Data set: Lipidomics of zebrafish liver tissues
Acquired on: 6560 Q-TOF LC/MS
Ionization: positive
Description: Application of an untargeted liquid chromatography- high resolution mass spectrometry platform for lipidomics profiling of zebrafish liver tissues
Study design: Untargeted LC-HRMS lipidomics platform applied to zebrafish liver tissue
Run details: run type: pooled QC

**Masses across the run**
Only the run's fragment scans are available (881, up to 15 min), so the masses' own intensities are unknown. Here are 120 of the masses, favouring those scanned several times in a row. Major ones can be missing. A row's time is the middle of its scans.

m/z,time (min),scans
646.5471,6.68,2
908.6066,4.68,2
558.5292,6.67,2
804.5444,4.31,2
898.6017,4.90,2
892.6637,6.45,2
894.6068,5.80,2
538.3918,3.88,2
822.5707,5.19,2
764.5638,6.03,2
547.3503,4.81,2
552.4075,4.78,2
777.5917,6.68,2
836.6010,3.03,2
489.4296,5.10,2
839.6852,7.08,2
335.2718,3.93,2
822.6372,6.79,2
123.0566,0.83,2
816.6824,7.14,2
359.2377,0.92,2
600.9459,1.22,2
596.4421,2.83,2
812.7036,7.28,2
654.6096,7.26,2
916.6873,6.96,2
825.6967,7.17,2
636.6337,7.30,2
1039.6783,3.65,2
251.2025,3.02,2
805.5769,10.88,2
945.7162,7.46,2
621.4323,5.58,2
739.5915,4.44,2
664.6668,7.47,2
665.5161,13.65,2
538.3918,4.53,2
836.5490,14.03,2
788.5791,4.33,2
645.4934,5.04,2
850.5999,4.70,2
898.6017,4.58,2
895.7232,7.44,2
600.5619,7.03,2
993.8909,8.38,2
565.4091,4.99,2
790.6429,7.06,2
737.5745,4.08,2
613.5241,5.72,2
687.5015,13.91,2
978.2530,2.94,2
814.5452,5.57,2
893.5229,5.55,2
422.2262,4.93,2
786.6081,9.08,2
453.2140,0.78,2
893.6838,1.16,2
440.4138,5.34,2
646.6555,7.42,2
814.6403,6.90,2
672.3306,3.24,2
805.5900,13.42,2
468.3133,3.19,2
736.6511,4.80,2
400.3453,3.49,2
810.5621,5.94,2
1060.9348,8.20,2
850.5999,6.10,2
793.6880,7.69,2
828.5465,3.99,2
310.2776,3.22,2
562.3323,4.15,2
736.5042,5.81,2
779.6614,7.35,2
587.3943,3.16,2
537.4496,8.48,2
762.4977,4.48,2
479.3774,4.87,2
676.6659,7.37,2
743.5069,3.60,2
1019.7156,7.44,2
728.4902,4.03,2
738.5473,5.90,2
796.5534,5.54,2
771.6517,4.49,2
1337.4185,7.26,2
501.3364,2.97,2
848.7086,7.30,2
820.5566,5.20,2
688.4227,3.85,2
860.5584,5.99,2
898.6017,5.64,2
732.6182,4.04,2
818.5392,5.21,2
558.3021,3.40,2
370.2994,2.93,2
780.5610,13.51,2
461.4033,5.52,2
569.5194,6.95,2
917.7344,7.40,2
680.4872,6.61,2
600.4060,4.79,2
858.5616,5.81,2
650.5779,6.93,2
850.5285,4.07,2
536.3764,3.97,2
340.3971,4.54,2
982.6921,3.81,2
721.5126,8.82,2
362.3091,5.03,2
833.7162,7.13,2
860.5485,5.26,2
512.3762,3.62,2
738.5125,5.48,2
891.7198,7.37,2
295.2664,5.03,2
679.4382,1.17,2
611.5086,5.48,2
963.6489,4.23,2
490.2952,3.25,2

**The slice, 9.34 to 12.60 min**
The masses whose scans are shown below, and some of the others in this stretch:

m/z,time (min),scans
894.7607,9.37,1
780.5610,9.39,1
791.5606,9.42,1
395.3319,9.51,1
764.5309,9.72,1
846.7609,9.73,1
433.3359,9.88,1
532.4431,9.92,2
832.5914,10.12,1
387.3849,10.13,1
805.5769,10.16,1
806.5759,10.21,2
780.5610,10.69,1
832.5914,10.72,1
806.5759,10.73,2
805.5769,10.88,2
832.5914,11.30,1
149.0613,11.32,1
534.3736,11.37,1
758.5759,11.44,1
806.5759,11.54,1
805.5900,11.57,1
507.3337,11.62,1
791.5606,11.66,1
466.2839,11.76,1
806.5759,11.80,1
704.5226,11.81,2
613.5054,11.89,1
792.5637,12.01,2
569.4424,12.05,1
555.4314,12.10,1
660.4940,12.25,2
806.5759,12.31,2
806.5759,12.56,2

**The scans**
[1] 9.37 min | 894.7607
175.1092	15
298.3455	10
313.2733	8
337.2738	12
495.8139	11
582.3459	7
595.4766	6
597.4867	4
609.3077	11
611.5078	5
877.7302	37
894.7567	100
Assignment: Ion formula probably C57H100NO6+. Confidence 0.86. Likely class: Glycerolipids.
Annotated peaks: 894.7567 C57H100NO6+ (precursor) | 877.7302 C57H97O6+ (NH3 lost) | 597.4867 C39H65O4+ | 595.4766 C35H65NO6+• | 337.2738 C21H37O3+ | 313.2733 C19H37O3+ | 298.3455 C20H44N+

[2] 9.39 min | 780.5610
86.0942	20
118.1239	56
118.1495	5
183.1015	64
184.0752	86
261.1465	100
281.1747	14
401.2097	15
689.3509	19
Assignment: C44H79NO8P+; most likely C44H78NO8P as [M+H]+. No structure assigned. A better scan would help confirm this. Confidence 0.71.
Annotated peaks: 281.1747 C16H25O4+ | 261.1465 C16H21O3+ | 184.0752 C12H10NO+ | 183.1015 C10H15O3+

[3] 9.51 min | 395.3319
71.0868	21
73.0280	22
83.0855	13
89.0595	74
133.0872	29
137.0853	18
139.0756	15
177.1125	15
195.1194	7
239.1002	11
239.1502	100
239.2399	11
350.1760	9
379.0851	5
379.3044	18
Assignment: By mass alone: 89.0595 C4H9O2+, 83.0855 C6H11+, 73.0280 C3H5O2+. Possible markers: 89.0595 (polyethylene glycol unit).

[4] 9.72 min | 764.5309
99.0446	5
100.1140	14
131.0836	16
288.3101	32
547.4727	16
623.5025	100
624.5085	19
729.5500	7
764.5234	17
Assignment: Lipid: PE 38:6 (C43H74NO8P, [M+H]+).
Annotated peaks: 764.5234 C43H75NO8P+ (precursor) | 623.5025 C41H67O4+ (C2H8NO4P lost) | 547.4727 C35H63O4+ | 99.0446 C5H7O2+

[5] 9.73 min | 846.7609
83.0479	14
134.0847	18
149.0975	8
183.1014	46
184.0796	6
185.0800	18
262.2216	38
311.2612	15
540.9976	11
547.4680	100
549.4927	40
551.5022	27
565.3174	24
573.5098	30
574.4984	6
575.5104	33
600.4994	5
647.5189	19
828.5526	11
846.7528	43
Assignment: The ion is C53H100NO6+. Confidence 1.00. Likely class: Glycerolipids.
Annotated peaks: 846.7528 C53H100NO6+ (precursor) | 573.5098 C34H69O6+ | 551.5022 C35H67O4+ | 547.4680 C35H63O4+ | 311.2612 C22H33N+• | 185.0800 C9H13O4+ | 183.1014 C10H15O3+

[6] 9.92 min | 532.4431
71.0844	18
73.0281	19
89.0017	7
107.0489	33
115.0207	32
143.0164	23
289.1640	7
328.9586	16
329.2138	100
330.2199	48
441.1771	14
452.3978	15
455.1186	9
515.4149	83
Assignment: Tentative formulas, best first: C30H62NO4S+ 0.54. If C30H62NO4S+: assigned product ions: 515.4149 C30H59O4S+, 143.0164 C6H7O2S+, 115.0207 C5H7OS+, 107.0489 C7H7O+, 73.0281 C3H5O2+, 71.0844 C5H11+.

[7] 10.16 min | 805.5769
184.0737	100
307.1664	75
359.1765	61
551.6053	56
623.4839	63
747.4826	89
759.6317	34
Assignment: Tentatively the lipid PS 36:2 (C42H78NO10P, [M+NH4]+).

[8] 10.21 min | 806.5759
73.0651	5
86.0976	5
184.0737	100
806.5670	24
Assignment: The ion is C46H81NO8P+. Confidence 0.98.
Annotated peaks: 806.5670 C46H81NO8P+ (precursor) | 184.0737 C5H15NO4P+ | 73.0651 C4H9O+

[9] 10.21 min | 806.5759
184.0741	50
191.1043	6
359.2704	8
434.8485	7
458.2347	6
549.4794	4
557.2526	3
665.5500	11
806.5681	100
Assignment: Ion formula probably C46H81NO8P+. Confidence 0.84. Likely class: Glycerophospholipids.
Annotated peaks: 806.5681 C46H81NO8P+ (precursor) | 665.5500 C44H73O4+ (C2H8NO4P lost) | 359.2704 C20H40O3P+ | 184.0741 C5H15NO4P+

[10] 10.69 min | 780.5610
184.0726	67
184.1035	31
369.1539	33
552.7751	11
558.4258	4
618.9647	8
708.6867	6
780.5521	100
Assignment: PC 36:5, C44H78NO8P, [M+H]+; phosphatidylcholine by its class-specific fragments. Only the total of carbons and double bonds is known.
Annotated peaks: 780.5521 C44H79NO8P+ (precursor) | 558.4258 C31H61NO5P+ | 184.0726 C5H15NO4P+

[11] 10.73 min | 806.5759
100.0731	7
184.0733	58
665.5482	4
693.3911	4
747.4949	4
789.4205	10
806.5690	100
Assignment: C46H81NO8P+; most likely C46H80NO8P as [M+H]+. No structure assigned. Confidence 0.82. Likely class: Glycerophospholipids.
Annotated peaks: 806.5690 C46H81NO8P+ (precursor) | 747.4949 C43H72O8P+ (C3H9N lost) | 184.0733 C5H15NO4P+

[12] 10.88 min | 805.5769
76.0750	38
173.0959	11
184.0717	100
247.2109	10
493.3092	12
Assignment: C42H82N2O10P+; most likely C42H78NO10P as [M+NH4]+. No structure assigned. Confidence 0.74. Likely class: Glycerophospholipids.
Annotated peaks: 173.0959 C12H13O+ | 76.0750 C3H10NO+

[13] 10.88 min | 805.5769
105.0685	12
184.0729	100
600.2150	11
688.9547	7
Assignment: C42H82N2O10P+; most likely C42H78NO10P as [M+NH4]+. No structure assigned. Confidence 0.75. Likely class: Glycerophospholipids.
Annotated peaks: 184.0729 C5H15NO4P+

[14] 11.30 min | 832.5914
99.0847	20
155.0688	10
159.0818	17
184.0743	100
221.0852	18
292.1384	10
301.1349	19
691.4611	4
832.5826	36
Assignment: [M+H]+ of PC 40:7, C48H82NO8P (rule-based lipid annotation).

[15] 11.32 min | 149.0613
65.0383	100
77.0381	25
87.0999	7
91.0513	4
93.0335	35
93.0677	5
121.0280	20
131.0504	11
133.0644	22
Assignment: The ion is C9H9O2+. Confidence 1.00.
Annotated peaks: 121.0280 C7H5O2+ (C2H4 lost) | 93.0335 C6H5O+ (C3H4O lost) | 77.0381 C6H5+ (C3H4O2 lost) | 65.0383 C5H5+ (C4H4O2 lost)

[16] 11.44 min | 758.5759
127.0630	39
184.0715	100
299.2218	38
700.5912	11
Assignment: Ion formula probably C42H81NO8P+. A better scan would help confirm this.

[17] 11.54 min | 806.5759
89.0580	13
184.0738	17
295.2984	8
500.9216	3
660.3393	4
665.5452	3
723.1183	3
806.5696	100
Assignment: PC 38:6, C46H80NO8P, [M+H]+; phosphatidylcholine by its class-specific fragments.
Annotated peaks: 806.5696 C46H81NO8P+ (precursor) | 295.2984 C20H39O+ | 184.0738 C5H15NO4P+

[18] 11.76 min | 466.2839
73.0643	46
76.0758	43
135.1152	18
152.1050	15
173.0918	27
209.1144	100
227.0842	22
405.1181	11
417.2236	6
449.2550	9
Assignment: Ion formula probably C25H40NO7+. Some main peaks are unassigned, so the spectrum may be mixed.

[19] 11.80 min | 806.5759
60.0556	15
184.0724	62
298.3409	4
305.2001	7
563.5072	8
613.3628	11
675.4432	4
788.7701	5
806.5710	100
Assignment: [M+H]+ of PC 38:6, C46H80NO8P (rule-based lipid annotation).
Annotated peaks: 806.5710 C46H81NO8P+ (precursor) | 563.5072 C39H65NO+• | 305.2001 C18H27NO3+• | 184.0724 C5H15NO4P+

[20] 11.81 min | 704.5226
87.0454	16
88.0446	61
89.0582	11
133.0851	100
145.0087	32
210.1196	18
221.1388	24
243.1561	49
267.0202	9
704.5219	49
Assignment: Ion formula probably C34H74NO13+. A better scan would help confirm this.

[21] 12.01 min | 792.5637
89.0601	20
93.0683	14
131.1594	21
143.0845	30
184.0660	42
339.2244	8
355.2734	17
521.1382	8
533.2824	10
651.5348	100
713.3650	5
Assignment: phosphatidylethanolamine; PE 40:6; C45H78NO8P; [M+H]+.
Annotated peaks: 651.5348 C43H71O4+ (C2H8NO4P lost) | 143.0845 C11H11+

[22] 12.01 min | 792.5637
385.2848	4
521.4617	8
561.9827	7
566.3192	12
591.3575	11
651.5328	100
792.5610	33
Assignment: [M+H]+ of PE 40:6, C45H78NO8P (rule-based lipid annotation).
Annotated peaks: 792.5610 C45H79NO8P+ (precursor) | 651.5328 C43H71O4+ (C2H8NO4P lost) | 385.2848 C22H42O3P+

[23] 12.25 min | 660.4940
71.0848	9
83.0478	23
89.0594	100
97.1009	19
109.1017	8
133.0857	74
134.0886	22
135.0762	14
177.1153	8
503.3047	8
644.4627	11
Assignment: [M+NH4]+ of C32H66O12; a weak lead is CCCCCCCCCCOCCOCCOCCOCCOCCOCCOCCOCCOCCOCCOCCO or something close to it. Confidence 0.51. Likely class: Organooxygen compounds.
Ranked candidates for C32H66O12 [M+NH4]+: CCCCCCCCCCOCCOCCOCCOCCOCCOCCOCCOCCOCCOCCOCCO (27%) | not listed (73%)
Annotated peaks: 503.3047 C22H47O12+ (C10H23N lost) | 133.0857 C6H13O3+ | 109.1017 C8H13+ | 97.1009 C7H13+ | 89.0594 C4H9O2+ | 71.0848 C5H11+

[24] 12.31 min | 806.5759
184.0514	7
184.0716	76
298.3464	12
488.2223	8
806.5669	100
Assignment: C46H81NO8P+; most likely C46H80NO8P as [M+H]+. No structure assigned. Confidence 0.87. Likely class: Glycerophospholipids.
Annotated peaks: 806.5669 C46H81NO8P+ (precursor) | 298.3464 C20H44N+

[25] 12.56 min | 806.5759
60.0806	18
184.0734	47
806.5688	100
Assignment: C46H81NO8P+; most likely C46H80NO8P as [M+H]+. No structure assigned. Confidence 0.89. Likely class: Glycerophospholipids. A better scan would help confirm this.
Annotated peaks: 806.5688 C46H81NO8P+ (precursor) | 184.0734 C5H15NO4P+ | 60.0806 C3H10N+

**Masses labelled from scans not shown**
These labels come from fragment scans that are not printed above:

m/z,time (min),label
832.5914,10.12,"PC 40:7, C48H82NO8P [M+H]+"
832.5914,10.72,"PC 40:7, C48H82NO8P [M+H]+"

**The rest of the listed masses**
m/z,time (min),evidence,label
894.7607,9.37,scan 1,tentatively C57H100NO6+
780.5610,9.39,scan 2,probably C44H78NO8P [M+H]+
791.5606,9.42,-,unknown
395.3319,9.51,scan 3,unknown
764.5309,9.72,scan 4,"PE 38:6, C43H74NO8P [M+H]+"
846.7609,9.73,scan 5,C53H100NO6+
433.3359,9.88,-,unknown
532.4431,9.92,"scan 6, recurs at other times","unknown (perhaps background, or a peak's tail)"
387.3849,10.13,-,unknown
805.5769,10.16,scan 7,"tentatively PS 36:2, C42H78NO10P [M+NH4]+"
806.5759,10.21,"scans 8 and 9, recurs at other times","C46H81NO8P+ (perhaps background, or a peak's tail)"
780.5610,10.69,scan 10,"PC 36:5, C44H78NO8P [M+H]+"
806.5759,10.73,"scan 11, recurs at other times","probably C46H80NO8P [M+H]+ (perhaps background, or a peak's tail)"
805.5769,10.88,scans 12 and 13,probably C42H78NO10P [M+NH4]+
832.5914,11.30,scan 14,"PC 40:7, C48H82NO8P [M+H]+"
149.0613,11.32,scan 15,C9H9O2+
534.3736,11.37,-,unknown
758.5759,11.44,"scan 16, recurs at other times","tentatively C42H81NO8P+ (perhaps background, or a peak's tail)"
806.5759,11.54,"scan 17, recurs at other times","PC 38:6, C46H80NO8P [M+H]+ (perhaps background, or a peak's tail)"
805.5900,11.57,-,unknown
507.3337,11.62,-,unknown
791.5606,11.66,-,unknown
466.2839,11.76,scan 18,tentatively C25H40NO7+ (the spectrum may be mixed)
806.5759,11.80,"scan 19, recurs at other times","PC 38:6, C46H80NO8P [M+H]+ (perhaps background, or a peak's tail)"
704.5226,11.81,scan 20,tentatively C34H74NO13+
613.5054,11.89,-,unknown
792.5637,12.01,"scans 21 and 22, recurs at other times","PE 40:6, C45H78NO8P [M+H]+ (perhaps background, or a peak's tail)"
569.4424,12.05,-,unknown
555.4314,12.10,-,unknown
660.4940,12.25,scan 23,"tentatively CCCCCCCCCCOCCOCCOCCOCCOCCOCCOCCOCCOCCOCCOCCO or an isomer, C32H66O12 [M+NH4]+, usually a lab contaminant"
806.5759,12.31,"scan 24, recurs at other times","probably C46H80NO8P [M+H]+ (perhaps background, or a peak's tail)"
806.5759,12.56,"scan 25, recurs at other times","probably C46H80NO8P [M+H]+ (perhaps background, or a peak's tail)"